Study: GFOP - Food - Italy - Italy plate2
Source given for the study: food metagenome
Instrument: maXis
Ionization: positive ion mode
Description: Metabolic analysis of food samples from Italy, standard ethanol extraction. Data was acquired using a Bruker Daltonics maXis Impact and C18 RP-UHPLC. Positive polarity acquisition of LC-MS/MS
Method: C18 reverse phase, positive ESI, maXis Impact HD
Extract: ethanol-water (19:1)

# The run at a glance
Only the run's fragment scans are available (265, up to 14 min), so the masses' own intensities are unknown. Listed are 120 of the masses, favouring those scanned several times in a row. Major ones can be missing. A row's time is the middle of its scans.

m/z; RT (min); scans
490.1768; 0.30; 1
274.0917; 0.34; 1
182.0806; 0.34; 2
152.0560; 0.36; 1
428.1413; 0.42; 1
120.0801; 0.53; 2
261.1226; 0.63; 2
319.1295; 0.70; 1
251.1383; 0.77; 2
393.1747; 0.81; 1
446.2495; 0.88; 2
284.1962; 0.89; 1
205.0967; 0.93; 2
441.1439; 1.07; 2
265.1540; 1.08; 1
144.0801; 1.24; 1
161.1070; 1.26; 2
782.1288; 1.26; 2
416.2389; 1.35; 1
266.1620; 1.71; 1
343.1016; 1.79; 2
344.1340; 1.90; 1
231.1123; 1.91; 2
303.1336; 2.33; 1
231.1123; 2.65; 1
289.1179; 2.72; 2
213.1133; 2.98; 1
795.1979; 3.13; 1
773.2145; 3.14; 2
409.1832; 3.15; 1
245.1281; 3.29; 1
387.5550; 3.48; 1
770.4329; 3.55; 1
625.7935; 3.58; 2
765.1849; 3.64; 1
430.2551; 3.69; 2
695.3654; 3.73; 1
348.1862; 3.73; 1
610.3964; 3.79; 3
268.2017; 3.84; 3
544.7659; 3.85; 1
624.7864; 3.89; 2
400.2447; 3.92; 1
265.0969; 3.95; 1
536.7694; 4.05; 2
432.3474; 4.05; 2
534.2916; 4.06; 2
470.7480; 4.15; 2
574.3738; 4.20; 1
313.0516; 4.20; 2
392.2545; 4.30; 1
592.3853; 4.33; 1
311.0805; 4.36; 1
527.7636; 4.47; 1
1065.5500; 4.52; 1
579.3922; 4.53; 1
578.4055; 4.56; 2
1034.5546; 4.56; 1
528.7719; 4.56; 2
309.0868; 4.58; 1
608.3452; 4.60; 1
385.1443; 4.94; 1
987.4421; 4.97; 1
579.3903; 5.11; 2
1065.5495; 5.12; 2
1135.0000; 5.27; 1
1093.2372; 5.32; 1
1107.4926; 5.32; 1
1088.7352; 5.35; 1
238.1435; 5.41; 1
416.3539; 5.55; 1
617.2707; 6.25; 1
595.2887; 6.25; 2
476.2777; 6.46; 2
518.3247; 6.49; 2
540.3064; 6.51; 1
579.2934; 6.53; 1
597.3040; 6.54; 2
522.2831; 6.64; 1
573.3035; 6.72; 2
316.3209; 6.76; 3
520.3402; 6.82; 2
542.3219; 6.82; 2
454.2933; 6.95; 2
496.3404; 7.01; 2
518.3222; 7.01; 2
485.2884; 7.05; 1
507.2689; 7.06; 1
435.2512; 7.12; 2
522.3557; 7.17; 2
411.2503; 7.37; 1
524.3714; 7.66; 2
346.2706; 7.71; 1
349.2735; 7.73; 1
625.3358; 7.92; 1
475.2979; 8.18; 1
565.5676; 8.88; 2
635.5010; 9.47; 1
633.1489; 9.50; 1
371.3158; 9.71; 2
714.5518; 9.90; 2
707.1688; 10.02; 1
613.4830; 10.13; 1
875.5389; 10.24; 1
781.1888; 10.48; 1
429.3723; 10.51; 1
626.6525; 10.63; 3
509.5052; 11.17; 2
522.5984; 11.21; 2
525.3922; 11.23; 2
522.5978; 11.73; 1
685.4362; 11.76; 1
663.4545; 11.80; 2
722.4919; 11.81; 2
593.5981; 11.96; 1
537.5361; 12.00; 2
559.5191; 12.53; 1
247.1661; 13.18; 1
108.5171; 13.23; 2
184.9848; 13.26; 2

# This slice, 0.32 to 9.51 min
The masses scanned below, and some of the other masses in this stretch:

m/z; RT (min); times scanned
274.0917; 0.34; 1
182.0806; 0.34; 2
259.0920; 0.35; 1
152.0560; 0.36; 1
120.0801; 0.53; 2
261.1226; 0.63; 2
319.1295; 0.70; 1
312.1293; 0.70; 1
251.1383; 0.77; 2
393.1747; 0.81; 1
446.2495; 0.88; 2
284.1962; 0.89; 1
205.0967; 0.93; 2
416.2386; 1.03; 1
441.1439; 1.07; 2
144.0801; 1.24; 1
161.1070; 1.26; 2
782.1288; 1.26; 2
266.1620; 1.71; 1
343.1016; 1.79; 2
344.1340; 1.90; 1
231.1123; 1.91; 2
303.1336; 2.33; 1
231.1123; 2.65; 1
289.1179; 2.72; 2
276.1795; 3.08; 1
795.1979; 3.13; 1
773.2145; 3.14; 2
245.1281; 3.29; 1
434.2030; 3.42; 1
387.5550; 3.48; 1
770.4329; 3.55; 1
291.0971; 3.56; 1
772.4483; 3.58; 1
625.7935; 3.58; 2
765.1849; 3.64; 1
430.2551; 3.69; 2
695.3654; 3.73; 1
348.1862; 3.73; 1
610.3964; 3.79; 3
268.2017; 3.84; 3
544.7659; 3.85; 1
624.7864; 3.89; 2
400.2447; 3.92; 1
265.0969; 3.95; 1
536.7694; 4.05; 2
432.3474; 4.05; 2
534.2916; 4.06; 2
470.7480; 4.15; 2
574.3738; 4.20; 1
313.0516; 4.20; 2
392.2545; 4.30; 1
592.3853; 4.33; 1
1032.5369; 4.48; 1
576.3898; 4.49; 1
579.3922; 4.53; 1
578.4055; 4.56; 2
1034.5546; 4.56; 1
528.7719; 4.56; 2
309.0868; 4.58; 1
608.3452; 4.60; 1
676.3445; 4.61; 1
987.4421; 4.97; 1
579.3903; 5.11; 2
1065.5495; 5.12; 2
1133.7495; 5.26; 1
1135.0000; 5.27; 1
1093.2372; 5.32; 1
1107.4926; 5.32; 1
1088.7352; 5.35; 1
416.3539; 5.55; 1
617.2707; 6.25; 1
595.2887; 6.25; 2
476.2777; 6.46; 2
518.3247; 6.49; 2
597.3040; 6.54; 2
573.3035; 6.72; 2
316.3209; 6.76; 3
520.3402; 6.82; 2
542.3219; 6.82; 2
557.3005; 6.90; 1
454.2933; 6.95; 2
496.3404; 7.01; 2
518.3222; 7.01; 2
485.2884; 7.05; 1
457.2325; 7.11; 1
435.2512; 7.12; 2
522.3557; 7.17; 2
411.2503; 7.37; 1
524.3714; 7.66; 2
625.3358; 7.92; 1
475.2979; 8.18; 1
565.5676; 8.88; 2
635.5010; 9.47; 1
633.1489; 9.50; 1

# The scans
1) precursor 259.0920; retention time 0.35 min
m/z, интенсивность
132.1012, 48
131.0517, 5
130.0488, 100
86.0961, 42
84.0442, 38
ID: Ion formula C10H15N2O6+; adduct and structure open. Class: Carboxylic acids and derivatives.
Fragment ions:
  84.0442 C4H6NO+ (C6H9NO5 lost)
  86.0961 C5H12N+ (C5H3NO6 lost)
  130.0488 C5H8NO3+ (C5H7NO3 lost)

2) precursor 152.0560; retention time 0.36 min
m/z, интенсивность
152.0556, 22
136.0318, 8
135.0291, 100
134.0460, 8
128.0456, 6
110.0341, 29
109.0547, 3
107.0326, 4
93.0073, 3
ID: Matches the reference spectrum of guanine. Formula C5H5N5O, ion [M+H]+, structure n1c[nH]c2c(O)nc(N)nc12. Class: Organoheterocyclic compounds / Imidazopyrimidines.
Fragment ions:
  110.0341 C4H4N3O+ (CH2N2 lost)
  134.0460 C5H4N5+ (H2O lost)
  135.0291 C5H3N4O+ (NH3 lost)
  152.0556 precursor

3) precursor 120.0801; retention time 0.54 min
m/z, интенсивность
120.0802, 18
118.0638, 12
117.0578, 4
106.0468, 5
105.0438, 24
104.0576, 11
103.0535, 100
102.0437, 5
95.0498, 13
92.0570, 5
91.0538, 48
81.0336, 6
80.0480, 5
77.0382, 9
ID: Ion formula C8H10N+; adduct and structure open.
Fragment ions:
  77.0382 C6H5+ (C2H5N lost)
  80.0480 C5H6N+ (C3H4 lost)
  91.0538 C7H7+ (CH3N lost)
  103.0535 C8H7+ (NH3 lost)
  120.0802 precursor

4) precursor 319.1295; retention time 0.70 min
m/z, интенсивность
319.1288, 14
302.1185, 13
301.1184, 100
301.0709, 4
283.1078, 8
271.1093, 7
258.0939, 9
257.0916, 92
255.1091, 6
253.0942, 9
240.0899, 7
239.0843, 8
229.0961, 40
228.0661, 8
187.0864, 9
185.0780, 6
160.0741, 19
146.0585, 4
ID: Likely formula C16H18N2O5 ([M+H]+, ion C16H19N2O5+).
Fragment ions:
  146.0585 C9H8NO+ (C7H11NO4 lost)
  160.0741 C10H10NO+ (C6H9NO4 lost)
  187.0864 C11H11N2O+ (C5H8O4 lost)
  228.0661 C13H10NO3+ (C3H9NO2 lost)
  229.0961 C13H13N2O2+ (C3H6O3 lost)
  257.0916 C14H13N2O3+ (C2H6O2 lost)
  283.1078 C16H15N2O3+ (2 H2O lost)
  301.1184 C16H17N2O4+ (H2O lost)
  319.1288 precursor

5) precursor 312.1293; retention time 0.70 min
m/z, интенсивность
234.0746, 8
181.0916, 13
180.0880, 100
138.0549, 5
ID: Likely formula C12H17N5O5 ([M+H]+, ion C12H18N5O5+). Class: Purine nucleosides.
Fragment ions:
  138.0549 C7H8NO2+ (C5H10N4O3 lost)
  180.0880 C7H10N5O+ (C5H8O4 lost)

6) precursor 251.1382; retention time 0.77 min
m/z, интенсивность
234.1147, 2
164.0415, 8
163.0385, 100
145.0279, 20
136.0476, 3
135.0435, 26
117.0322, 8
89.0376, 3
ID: [M+H]+ of C13H18N2O3, probably Caffeoyl putrescin, NCCCCNC(=O)C=Cc1ccc(O)c(O)c1. Class: Cinnamic acids and derivatives.
Chance of each structure for C13H18N2O3 [M+H]+:
  Caffeoyl putrescin, NCCCCNC(=O)C=Cc1ccc(O)c(O)c1 (88%)
  other (12%)
Fragment ions:
  117.0322 C8H5O+ (C5H14N2O2 lost)
  135.0435 C8H7O2+ (C5H12N2O lost)
  163.0385 C9H7O3+ caffeoyl acylium

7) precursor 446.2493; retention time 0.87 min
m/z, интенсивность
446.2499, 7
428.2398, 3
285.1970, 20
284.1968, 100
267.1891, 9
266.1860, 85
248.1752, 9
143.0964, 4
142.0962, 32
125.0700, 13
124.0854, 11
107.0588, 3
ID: Likely formula C20H35N3O8 ([M+H]+, ion C20H36N3O8+).
Fragment ions:
  124.0854 C6H10N3+
  125.0700 C6H9N2O+
  142.0962 C6H12N3O+
  248.1752 C14H22N3O+ (C6H14O7 lost)
  266.1860 C14H24N3O2+ (C6H12O6 lost)
  284.1968 C14H26N3O3+ (C6H10O5 lost)
  285.1970 C18H25N2O+
  446.2499 precursor

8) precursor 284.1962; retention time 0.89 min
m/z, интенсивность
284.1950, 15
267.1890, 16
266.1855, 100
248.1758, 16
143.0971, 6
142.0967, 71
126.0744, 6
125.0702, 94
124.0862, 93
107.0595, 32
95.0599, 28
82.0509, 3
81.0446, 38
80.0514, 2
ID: Ion formula C14H26N3O3+; adduct and structure open.
Fragment ions:
  81.0446 C4H5N2+
  95.0599 C5H7N2+ (C9H19NO3 lost)
  107.0595 C6H7N2+ (C8H19NO3 lost)
  124.0862 C6H10N3+ (C8H16O3 lost)
  125.0702 C6H9N2O+ (C8H17NO2 lost)
  142.0967 C6H12N3O+ (C8H14O2 lost)
  248.1758 C14H22N3O+ (2 H2O lost)
  266.1855 C14H24N3O2+ (H2O lost)
  284.1950 precursor

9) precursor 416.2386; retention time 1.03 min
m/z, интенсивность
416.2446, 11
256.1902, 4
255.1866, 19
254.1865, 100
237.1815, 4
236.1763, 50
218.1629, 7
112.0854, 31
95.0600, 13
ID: Likely formula C19H33N3O7 ([M+H]+, ion C19H34N3O7+).
Fragment ions:
  95.0600 C5H7N2+
  112.0854 C5H10N3+
  218.1629 C13H20N3+ (C6H14O7 lost)

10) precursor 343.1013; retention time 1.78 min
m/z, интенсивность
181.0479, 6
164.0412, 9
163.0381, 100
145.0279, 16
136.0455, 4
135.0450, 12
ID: Tentatively Caffeic acid hexoside, O=C(C=Cc1ccc(O)c(O)c1)OC1OC(CO)C(O)C(O)C1O or a related isomer (C15H18O9, [M+H]+). Class: Cinnamic acids and derivatives.
Fragment ions:
  145.0279 C9H5O2+ (C6H14O7 lost)
  163.0381 C9H7O3+ (C6H12O6 lost)
  181.0479 C9H9O4+ (C6H10O5 lost)

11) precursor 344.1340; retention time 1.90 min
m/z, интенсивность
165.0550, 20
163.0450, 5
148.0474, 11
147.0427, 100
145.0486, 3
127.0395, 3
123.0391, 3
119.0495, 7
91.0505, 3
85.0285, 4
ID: Tentatively Coumaroyl Hexoside, O=C(C=Cc1ccc(O)cc1)OC1OC(CO)C(O)C(O)C1O or a related isomer (C15H18O8, [M+NH4]+). Class: Cinnamic acids and derivatives.
Fragment ions:
  119.0495 C8H7O+
  147.0427 C9H7O2+ (C6H15NO6 lost)
  165.0550 C9H9O3+ (C6H13NO5 lost)

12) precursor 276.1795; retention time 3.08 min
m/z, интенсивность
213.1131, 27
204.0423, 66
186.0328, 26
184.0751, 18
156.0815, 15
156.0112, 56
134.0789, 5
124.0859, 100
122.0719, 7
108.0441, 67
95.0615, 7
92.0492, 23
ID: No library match. No confident formula. Small ions: 124.0859 C6H10N3+, 92.0492 C6H6N+.

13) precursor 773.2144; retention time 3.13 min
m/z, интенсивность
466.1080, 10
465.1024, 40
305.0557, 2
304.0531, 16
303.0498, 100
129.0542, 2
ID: Tentatively CC1OC(OCC2OC(Oc3cc(O)c4c(=O)c(OC5OC(CO)C(O)C(O)C5O)c(-c5ccc(O)c(O)c5)oc4c3)C(O)C(O)C2O)C(O)C(O)C1O or a related isomer (C33H40O21, [M+H]+). Class: Flavonoids.
Fragment ions:
  303.0498 C15H11O7+
  465.1024 C21H21O12+

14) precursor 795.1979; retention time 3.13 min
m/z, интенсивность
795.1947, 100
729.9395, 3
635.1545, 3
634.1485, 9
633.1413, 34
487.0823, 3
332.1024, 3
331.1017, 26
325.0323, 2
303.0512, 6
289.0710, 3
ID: Appears at about the same time as scan 13, and together they fit one molecule, C33H40O21, as [M+H]+ there and [M+Na]+ here. Tentatively CC1OC(OCC2OC(Oc3cc(O)c4c(=O)c(OC5OC(CO)C(O)C(O)C5O)c(-c5ccc(O)c(O)c5)oc4c3)C(O)C(O)C2O)C(O)C(O)C1O or a related isomer (C33H40O21, [M+Na]+). Class: Flavonoids.
Fragment ions:
  289.0710 C15H13O6+
  331.1017 C14H19O9+
  633.1413 C27H30NaO16+ (C6H10O5 lost)
  795.1947 precursor

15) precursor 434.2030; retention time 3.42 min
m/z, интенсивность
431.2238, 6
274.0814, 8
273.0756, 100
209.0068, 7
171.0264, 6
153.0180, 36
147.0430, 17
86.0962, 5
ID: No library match. No confident formula. Small ions: 86.0962 C5H12N+.

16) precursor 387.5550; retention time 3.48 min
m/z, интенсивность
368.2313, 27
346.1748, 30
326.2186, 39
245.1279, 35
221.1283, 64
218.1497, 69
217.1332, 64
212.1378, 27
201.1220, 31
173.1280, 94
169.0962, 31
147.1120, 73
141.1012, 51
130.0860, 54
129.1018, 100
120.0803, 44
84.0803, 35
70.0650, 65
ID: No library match. No confident formula. Small ions: 147.1120 C6H15N2O2+, 120.0803 C8H10N+, 84.0803 C5H10N+, 70.0650 C4H8N+. Often a marker: 120.0803 (phenylalanine immonium), 84.0803 (lysine or pipecolate immonium), 70.0650 (proline immonium); isomers are possible.

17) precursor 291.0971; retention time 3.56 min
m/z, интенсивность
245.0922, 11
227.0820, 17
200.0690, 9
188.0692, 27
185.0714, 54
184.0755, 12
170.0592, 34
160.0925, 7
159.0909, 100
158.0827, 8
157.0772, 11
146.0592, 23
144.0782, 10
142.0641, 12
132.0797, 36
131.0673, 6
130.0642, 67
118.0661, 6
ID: [M+H]+ of C14H14N2O5; best candidate, uncertain: Malonyltryptophan, O=C(O)CC(=O)NC(Cc1c[nH]c2ccccc12)C(=O)O. Class: Carboxylic acids and derivatives.
Chance of each structure for C14H14N2O5 [M+H]+:
  Malonyltryptophan, O=C(O)CC(=O)NC(Cc1c[nH]c2ccccc12)C(=O)O (66%)
  other (34%)
Fragment ions:
  130.0642 C9H8N+ (C5H7NO5 lost)
  132.0797 C9H10N+ (C5H5NO5 lost)
  142.0641 C10H8N+ (C4H7NO5 lost)
  146.0592 C9H8NO+ (C5H7NO4 lost)
  159.0909 C10H11N2+ (C4H4O5 lost)
  170.0592 C11H8NO+ (C3H7NO4 lost)
  184.0755 C12H10NO+ (C2H5NO4 lost)
  185.0714 C11H9N2O+ (C3H6O4 lost)
  188.0692 C11H10NO2+ (C3H5NO3 lost)
  200.0690 C12H10NO2+ (C2H5NO3 lost)
  227.0820 C13H11N2O2+ (CH2O2 + H2O lost)
  245.0922 C13H13N2O3+ (CH2O2 lost)

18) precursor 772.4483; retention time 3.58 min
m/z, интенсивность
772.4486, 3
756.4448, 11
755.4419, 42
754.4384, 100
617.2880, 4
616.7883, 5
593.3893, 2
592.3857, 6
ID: Likely formula C39H65NO14 ([M+H]+, ion C39H66NO14+).
Fragment ions:
  592.3857 C33H54NO8+ (C6H12O6 lost)
  754.4384 C39H64NO13+ (H2O lost)
  772.4486 precursor

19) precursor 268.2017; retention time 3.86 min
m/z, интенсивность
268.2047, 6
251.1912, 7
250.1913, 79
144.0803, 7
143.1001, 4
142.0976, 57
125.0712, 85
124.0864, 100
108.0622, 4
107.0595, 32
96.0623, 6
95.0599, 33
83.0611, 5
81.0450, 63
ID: [M+H]+ of C14H25N3O2; best candidate, uncertain: CCCCCCCC(=O)NC(CO)Cc1cnc[nH]1. Class: Fatty Acyls.
Chance of each structure for C14H25N3O2 [M+H]+:
  CCCCCCCC(=O)NC(CO)Cc1cnc[nH]1 (64%)
  other (36%)
Fragment ions:
  81.0450 C4H5N2+ (C10H21NO2 lost)
  83.0611 C4H7N2+ (C10H19NO2 lost)
  95.0599 C5H7N2+ (C9H19NO2 lost)
  107.0595 C6H7N2+ (C8H19NO2 lost)
  124.0864 C6H10N3+ (C8H16O2 lost)
  125.0712 C6H9N2O+ (C8H17NO lost)
  142.0976 C6H12N3O+ (C8H14O lost)
  144.0803 C10H10N+
  250.1913 C14H24N3O+ (H2O lost)

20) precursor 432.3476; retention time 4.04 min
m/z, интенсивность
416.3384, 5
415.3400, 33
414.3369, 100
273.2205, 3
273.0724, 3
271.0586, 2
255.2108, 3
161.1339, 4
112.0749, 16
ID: Tentatively CC1CNC2C(C)C3C(CC4C5CCC6CC(O)CCC6(C)C5CCC43C)OC2(O)C1 or a related isomer (C27H45NO3, [M+H]+). Class: Steroids and steroid derivatives.
Chance of each structure for C27H45NO3 [M+H]+:
  CC1CNC2C(C)C3C(CC4C5CCC6CC(O)CCC6(C)C5CCC43C)OC2(O)C1 (35%)
  CC1CNC2(CC1O)OC1CC3C4CCC5CC(O)CCC5(C)C4CCC3(C)C1C2C (6%)
  Peimine, CC1CCC2N(C1)CC1C3CC4C(CC(O)C5CC(O)CCC54C)C3CCC1C2(C)O (3%)
  other (56%)
Fragment ions:
  112.0749 C6H10NO+
  414.3369 C27H44NO2+ (H2O lost)

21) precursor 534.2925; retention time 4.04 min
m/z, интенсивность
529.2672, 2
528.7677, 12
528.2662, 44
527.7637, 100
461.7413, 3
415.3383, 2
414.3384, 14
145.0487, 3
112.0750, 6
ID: Best ion formula, uncertain: C25H44NO11+. Some main peaks are unassigned, so the spectrum may be mixed.

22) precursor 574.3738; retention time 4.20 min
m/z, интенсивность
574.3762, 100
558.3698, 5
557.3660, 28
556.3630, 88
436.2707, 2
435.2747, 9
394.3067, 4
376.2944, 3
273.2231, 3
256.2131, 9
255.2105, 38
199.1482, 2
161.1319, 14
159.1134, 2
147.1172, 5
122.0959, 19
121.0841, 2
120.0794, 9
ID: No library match. No confident formula. Precursor loses H2O to 556.3630. Small ions: 161.1319 C12H17+, 147.1172 C11H15+, 122.0959 C8H12N+.

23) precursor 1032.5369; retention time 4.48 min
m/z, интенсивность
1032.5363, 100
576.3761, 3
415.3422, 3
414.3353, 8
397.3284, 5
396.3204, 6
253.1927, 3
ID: Likely formula C50H81NO21 ([M+H]+, ion C50H82NO21+). Class: Steroids and steroid derivatives.
Fragment ions:
  253.1927 C19H25+
  397.3284 C24H45O4+
  414.3353 C27H44NO2+
  415.3422 C24H47O5+
  576.3761 C29H54NO10+
  1032.5363 precursor

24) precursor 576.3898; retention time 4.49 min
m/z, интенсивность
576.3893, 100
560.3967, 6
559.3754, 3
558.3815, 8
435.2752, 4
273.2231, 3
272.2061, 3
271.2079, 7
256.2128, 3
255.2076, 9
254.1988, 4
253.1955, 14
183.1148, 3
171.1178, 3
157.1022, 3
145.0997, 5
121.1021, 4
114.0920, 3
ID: Best ion formula, uncertain: C33H54NO7+. The call may need more than this one scan.

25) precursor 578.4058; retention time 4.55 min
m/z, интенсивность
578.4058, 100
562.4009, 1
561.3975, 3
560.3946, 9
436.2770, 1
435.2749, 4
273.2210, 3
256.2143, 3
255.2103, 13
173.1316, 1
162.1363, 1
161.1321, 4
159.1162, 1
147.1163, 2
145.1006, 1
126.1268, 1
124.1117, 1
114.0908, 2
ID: Likely CC1CCC2(NC1)OC1CC3C4CCC5CC(OC6OC(CO)C(O)C(O)C6O)CCC5(C)C4CCC3(C)C1C2C or a close isomer (C33H55NO7, [M+H]+). Class: Steroids and steroid derivatives.
Fragment ions:
  114.0908 C6H12NO+
  124.1117 C8H14N+
  126.1268 C8H16N+
  145.1006 C11H13+
  147.1163 C11H15+
  159.1162 C12H15+
  161.1321 C12H17+
  173.1316 C13H17+
  255.2103 C19H27+
  273.2210 C19H29O+
  435.2749 C25H39O6+ (C8H17NO lost)
  560.3946 C33H54NO6+ (H2O lost)
  578.4058 precursor

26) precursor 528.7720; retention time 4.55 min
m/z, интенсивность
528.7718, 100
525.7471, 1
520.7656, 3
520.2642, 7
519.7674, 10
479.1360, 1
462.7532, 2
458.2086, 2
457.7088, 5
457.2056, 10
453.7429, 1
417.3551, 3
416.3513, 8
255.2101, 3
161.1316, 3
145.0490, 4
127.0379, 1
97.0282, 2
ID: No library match. No confident formula. Small ions: 161.1316 C12H17+.

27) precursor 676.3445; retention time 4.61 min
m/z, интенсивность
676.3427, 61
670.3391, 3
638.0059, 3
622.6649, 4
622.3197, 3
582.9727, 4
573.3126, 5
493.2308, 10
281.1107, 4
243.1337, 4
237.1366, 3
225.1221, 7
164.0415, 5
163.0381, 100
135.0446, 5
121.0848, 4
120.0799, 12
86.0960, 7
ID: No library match. No confident formula. Small ions: 120.0799 C8H10N+, 86.0960 C5H12N+.

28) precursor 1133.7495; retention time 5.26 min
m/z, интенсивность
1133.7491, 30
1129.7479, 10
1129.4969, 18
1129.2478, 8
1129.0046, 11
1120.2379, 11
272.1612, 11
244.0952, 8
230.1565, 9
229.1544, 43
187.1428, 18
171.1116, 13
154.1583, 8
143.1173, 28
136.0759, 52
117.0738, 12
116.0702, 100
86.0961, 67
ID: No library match. No confident formula. Small ions: 154.1583 C10H20N+, 136.0759 C8H10NO+, 116.0702 C5H10NO2+, 86.0961 C5H12N+. Often a marker: 136.0759 (tyrosine immonium), 86.0961 (leucine or isoleucine immonium); isomers are possible.

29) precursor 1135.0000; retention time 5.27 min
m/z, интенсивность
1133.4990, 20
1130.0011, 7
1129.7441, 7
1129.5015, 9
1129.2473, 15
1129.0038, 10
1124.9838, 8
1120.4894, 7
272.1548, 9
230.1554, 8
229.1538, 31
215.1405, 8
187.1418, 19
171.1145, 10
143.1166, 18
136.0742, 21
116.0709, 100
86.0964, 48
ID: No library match. No confident formula. Small ions: 116.0709 C5H10NO2+, 86.0964 C5H12N+. Often a marker: 86.0964 (leucine or isoleucine immonium); isomers are possible.

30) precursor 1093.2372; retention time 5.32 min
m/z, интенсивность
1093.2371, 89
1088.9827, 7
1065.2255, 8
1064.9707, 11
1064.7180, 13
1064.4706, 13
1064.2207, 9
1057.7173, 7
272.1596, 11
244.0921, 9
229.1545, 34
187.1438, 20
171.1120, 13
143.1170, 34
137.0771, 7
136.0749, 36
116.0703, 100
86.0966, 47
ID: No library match. No confident formula. Small ions: 116.0703 C5H10NO2+, 86.0966 C5H12N+. Often a marker: 86.0966 (leucine or isoleucine immonium); isomers are possible.

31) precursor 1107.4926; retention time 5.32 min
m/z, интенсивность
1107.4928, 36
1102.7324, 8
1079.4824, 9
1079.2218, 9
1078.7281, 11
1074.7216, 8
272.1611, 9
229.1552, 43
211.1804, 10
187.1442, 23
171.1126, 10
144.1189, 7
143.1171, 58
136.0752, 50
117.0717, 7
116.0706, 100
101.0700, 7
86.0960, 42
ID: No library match. No confident formula. Small ions: 116.0706 C5H10NO2+, 101.0700 C4H9N2O+, 86.0960 C5H12N+. Often a marker: 86.0960 (leucine or isoleucine immonium); isomers are possible.

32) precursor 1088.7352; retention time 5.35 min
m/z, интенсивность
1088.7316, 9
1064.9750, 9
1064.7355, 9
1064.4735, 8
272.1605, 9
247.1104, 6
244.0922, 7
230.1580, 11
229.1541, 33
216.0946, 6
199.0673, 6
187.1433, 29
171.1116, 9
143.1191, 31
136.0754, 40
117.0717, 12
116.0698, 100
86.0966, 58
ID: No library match. No confident formula. Small ions: 116.0698 C5H10NO2+, 86.0966 C5H12N+. Often a marker: 86.0966 (leucine or isoleucine immonium); isomers are possible.

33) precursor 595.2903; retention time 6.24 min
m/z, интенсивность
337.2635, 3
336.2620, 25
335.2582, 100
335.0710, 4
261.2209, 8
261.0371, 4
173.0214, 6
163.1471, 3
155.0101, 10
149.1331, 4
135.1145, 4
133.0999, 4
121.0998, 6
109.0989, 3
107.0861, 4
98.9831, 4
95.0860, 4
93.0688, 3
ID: Probably LPI 18:3, C27H47O12P, as [M+H]+.
Fragment ions:
  107.0861 C8H11+
  121.0998 C9H13+
  155.0101 C3H8O5P+
  261.2209 C18H29O+
  335.0710 C9H20O11P+
  335.2582 C21H35O3+

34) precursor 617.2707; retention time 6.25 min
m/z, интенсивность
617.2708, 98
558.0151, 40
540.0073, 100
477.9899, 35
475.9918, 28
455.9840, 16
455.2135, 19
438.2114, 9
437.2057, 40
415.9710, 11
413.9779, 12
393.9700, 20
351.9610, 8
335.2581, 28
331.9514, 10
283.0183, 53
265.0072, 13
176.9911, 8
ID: Elutes with scan 33, and the two masses fit one molecule, C27H47O12P, as [M+H]+ there and [M+Na]+ here. That would make the ion C27H47NaO12P+.

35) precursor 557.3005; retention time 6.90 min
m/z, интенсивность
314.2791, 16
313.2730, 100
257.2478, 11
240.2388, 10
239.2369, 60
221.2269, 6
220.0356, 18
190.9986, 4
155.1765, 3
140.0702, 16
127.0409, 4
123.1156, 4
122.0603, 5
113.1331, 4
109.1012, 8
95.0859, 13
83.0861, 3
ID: A weak lead: SQMG 16:0, C25H48O11S, [M+H]+.
Fragment ions:
  95.0859 C7H11+
  109.1012 C8H13+
  123.1156 C9H15+
  220.0356 C11H8O5+•
  221.2269 C16H29+
  239.2369 C16H31O+
  257.2478 C16H33O2+
  313.2730 C19H37O3+

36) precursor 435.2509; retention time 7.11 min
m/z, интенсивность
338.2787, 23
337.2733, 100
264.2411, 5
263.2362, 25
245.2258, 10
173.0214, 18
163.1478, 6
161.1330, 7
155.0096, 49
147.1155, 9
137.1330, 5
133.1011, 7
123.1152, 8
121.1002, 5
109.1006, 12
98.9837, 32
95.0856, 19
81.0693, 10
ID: A weak lead: LPA 18:2, C21H39O7P, [M+H]+.
Fragment ions:
  81.0693 C6H9+
  95.0856 C7H11+
  98.9837 H4O4P+
  109.1006 C8H13+
  121.1002 C9H13+
  123.1152 C9H15+
  133.1011 C10H13+
  137.1330 C10H17+
  147.1155 C11H15+
  155.0096 C3H8O5P+
  161.1330 C12H17+
  163.1478 C12H19+
  245.2258 C18H29+
  263.2362 C18H31O+ (C3H9O6P lost)
  337.2733 C21H37O3+ (H3PO4 lost)

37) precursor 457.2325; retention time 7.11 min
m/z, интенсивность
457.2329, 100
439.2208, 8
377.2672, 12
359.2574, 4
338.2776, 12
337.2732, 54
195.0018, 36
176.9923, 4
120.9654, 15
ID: Comes out with scan 36, and together they fit one molecule, C21H39O7P, as [M+H]+ there and [M+Na]+ here. That would make the ion C21H39NaO7P+.

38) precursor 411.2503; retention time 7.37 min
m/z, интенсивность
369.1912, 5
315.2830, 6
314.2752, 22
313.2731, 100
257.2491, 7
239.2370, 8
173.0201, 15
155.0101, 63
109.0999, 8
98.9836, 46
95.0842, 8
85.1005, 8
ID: Probably LPA 16:0, C19H39O7P, as [M+H]+.
Fragment ions:
  85.1005 C6H13+
  95.0842 C7H11+
  98.9836 H4O4P+
  109.0999 C8H13+
  155.0101 C3H8O5P+
  173.0201 C3H10O6P+
  239.2370 C16H31O+ (C3H9O6P lost)
  313.2731 C19H37O3+ (H3PO4 lost)

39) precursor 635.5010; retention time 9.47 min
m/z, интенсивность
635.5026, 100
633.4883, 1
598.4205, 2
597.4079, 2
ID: Best ion formula, uncertain: C37H70NaO6+. What was isolated is the M+2 isotope of that ion.

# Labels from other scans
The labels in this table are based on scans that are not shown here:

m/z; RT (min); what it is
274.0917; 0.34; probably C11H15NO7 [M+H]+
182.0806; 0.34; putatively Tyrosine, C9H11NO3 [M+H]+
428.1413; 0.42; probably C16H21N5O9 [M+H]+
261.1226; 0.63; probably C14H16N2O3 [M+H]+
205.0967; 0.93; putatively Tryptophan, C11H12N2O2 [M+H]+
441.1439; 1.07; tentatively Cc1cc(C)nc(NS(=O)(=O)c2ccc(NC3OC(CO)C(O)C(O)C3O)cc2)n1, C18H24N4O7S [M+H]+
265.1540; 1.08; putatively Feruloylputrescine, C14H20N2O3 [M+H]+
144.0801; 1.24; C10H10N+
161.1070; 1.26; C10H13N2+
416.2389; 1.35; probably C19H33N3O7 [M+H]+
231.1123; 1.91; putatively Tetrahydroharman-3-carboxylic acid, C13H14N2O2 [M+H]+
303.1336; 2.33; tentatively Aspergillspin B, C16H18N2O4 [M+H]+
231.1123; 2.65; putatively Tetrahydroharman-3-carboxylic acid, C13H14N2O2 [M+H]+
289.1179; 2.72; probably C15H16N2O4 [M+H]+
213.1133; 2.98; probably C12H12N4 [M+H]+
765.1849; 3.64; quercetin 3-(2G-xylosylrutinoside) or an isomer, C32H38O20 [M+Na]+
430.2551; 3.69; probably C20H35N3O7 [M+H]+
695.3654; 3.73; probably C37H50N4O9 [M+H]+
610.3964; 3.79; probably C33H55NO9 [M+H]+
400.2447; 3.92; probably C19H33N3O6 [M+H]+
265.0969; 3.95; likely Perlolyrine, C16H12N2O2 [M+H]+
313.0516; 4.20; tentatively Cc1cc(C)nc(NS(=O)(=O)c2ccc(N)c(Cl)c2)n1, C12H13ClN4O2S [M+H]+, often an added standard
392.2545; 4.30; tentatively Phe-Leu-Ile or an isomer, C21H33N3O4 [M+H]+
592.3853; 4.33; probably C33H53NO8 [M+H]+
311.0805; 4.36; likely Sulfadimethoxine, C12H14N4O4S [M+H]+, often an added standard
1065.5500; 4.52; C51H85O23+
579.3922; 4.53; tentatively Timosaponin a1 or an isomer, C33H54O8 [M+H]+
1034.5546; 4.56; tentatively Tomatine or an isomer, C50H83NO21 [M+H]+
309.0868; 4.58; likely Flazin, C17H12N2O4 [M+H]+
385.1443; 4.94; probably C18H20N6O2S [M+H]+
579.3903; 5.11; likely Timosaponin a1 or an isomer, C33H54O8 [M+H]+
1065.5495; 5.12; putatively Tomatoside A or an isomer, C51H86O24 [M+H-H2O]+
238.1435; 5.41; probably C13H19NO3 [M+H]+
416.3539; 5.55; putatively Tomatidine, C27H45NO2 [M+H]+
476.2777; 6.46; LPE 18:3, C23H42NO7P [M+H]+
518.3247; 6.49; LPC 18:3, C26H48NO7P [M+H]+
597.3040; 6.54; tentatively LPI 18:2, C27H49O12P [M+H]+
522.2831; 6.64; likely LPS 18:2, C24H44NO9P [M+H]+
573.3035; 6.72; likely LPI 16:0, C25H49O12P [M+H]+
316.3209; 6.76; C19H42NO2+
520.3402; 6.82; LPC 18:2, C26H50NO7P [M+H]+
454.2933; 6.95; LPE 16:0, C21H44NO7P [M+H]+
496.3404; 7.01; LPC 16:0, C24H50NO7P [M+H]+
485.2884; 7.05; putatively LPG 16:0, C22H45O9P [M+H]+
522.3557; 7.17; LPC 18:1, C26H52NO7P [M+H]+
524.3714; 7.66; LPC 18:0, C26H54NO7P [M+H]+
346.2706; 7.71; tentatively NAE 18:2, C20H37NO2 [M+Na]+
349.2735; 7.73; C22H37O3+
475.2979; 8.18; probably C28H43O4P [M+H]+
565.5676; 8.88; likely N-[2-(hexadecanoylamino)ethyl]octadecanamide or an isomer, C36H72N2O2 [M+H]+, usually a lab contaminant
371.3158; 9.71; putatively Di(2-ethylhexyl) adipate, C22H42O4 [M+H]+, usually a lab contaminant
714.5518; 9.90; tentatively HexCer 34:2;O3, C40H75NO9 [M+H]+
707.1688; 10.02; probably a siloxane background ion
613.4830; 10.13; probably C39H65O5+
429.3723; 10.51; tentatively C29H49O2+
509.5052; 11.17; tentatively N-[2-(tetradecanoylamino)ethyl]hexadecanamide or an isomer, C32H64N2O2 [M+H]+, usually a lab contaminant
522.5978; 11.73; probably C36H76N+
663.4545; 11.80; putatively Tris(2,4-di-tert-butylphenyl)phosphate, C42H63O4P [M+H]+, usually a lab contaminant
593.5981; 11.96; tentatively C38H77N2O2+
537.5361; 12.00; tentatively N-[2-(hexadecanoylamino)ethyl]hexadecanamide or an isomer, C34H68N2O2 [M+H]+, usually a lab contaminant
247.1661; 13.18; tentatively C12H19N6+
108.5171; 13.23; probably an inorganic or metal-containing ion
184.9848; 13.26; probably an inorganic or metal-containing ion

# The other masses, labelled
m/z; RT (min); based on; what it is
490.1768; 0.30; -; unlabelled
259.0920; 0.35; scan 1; C10H15N2O6+
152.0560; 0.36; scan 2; putatively guanine, C5H5N5O [M+H]+
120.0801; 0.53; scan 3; C8H10N+
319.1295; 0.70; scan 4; probably C16H18N2O5 [M+H]+
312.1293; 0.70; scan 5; probably C12H17N5O5 [M+H]+
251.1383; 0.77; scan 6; likely Caffeoyl putrescin, C13H18N2O3 [M+H]+
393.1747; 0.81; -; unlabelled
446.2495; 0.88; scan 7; probably C20H35N3O8 [M+H]+
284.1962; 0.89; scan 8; C14H26N3O3+
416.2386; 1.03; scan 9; probably C19H33N3O7 [M+H]+
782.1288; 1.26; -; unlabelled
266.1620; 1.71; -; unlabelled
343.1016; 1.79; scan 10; tentatively Caffeic acid hexoside or an isomer, C15H18O9 [M+H]+
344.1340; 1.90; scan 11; tentatively Coumaroyl Hexoside or an isomer, C15H18O8 [M+NH4]+
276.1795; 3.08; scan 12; unlabelled
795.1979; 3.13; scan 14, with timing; probably [M+Na]+ of the molecule that gives 773.2145 (C33H40O21)
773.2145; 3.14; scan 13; tentatively CC1OC(OCC2OC(Oc3cc(O)c4c(=O)c(OC5OC(CO)C(O)C(O)C5O)c(-c5ccc(O)c(O)c5)oc4c3)C(O)C(O)C2O)C(O)C(O)C1O or an isomer, C33H40O21 [M+H]+
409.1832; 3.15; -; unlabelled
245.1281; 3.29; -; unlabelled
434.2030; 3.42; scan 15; unlabelled
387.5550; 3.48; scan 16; unlabelled
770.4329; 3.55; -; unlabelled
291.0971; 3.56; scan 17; tentatively Malonyltryptophan, C14H14N2O5 [M+H]+
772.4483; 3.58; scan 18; probably C39H65NO14 [M+H]+
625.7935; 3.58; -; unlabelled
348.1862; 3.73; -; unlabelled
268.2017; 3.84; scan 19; tentatively CCCCCCCC(=O)NC(CO)Cc1cnc[nH]1, C14H25N3O2 [M+H]+
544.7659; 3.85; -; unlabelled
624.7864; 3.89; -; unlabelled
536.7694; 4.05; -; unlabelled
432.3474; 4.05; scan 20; tentatively CC1CNC2C(C)C3C(CC4C5CCC6CC(O)CCC6(C)C5CCC43C)OC2(O)C1 or an isomer, C27H45NO3 [M+H]+
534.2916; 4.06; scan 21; tentatively C25H44NO11+ (the spectrum may be mixed)
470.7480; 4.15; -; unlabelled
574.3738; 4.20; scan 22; unlabelled
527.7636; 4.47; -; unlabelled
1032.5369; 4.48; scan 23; probably C50H81NO21 [M+H]+
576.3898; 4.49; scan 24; tentatively C33H54NO7+
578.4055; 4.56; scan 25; likely CC1CCC2(NC1)OC1CC3C4CCC5CC(OC6OC(CO)C(O)C(O)C6O)CCC5(C)C4CCC3(C)C1C2C or an isomer, C33H55NO7 [M+H]+
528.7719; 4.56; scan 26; unlabelled
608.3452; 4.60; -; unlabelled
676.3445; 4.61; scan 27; unlabelled
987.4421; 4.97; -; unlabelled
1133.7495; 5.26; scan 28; unlabelled
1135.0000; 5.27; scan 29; unlabelled
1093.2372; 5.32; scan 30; unlabelled
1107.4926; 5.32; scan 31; unlabelled
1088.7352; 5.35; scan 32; unlabelled
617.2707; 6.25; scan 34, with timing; probably [M+Na]+ of the molecule that gives 595.2887 (likely LPI 18:3)
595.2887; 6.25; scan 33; likely LPI 18:3, C27H47O12P [M+H]+
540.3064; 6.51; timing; probably [M+Na]+ of the molecule that gives 518.3247 (LPC 18:3)
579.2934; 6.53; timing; probably [M+H-H2O]+ of the molecule that gives 597.3040 (tentatively LPI 18:2)
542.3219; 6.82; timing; probably [M+Na]+ of the molecule that gives 520.3402 (LPC 18:2)
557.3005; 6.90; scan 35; tentatively SQMG 16:0, C25H48O11S [M+H]+
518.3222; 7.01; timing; probably [M+Na]+ of the molecule that gives 496.3404 (LPC 16:0)
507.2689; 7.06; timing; probably [M+Na]+ of the molecule that gives 485.2884 (putatively LPG 16:0)
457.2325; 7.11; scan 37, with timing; probably [M+Na]+ of the molecule that gives 435.2512 (tentatively LPA 18:2)
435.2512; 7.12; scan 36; tentatively LPA 18:2, C21H39O7P [M+H]+
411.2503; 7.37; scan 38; likely LPA 16:0, C19H39O7P [M+H]+
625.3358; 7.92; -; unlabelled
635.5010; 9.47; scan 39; perhaps an isotope peak of C37H70NaO6+
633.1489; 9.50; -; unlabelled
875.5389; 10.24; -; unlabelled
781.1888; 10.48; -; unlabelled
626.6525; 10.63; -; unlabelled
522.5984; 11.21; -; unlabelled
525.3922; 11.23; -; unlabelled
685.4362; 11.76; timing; probably [M+Na]+ of the molecule that gives 663.4545 (putatively Tris(2,4-di-tert-butylphenyl)phosphate), usually a lab contaminant
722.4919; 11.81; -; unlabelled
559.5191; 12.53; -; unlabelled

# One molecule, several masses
- At 3.14 min, 2 masses probably come from one molecule, tentatively CC1OC(OCC2OC(Oc3cc(O)c4c(=O)c(OC5OC(CO)C(O)C(O)C5O)c(-c5ccc(O)c(O)c5)oc4c3)C(O)C(O)C2O)C(O)C(O)C1O or an isomer (C33H40O21): 773.2145 [M+H]+ and 795.1979 [M+Na]+.
- At 6.25 min, 2 masses probably come from one molecule, likely LPI 18:3 (C27H47O12P): 595.2887 [M+H]+ and 617.2707 [M+Na]+.
- At 6.49 min, 2 masses probably come from one molecule, LPC 18:3 (C26H48NO7P): 518.3247 [M+H]+ and 540.3064 [M+Na]+.
- At 6.54 min, 2 masses probably come from one molecule, tentatively LPI 18:2 (C27H49O12P): 597.3040 [M+H]+ and 579.2934 [M+H-H2O]+.
- At 6.82 min, 2 masses probably come from one molecule, LPC 18:2 (C26H50NO7P): 520.3402 [M+H]+ and 542.3219 [M+Na]+.
- At 7.01 min, 2 masses probably come from one molecule, LPC 16:0 (C24H50NO7P): 496.3404 [M+H]+ and 518.3222 [M+Na]+.
- At 7.05 min, 2 masses probably come from one molecule, putatively LPG 16:0 (C22H45O9P): 485.2884 [M+H]+ and 507.2689 [M+Na]+.
- At 7.12 min, 2 masses probably come from one molecule, tentatively LPA 18:2 (C21H39O7P): 435.2512 [M+H]+ and 457.2325 [M+Na]+.
- At 11.80 min, 2 masses probably come from one molecule, putatively Tris(2,4-di-tert-butylphenyl)phosphate (C42H63O4P), usually a lab contaminant: 663.4545 [M+H]+ and 685.4362 [M+Na]+.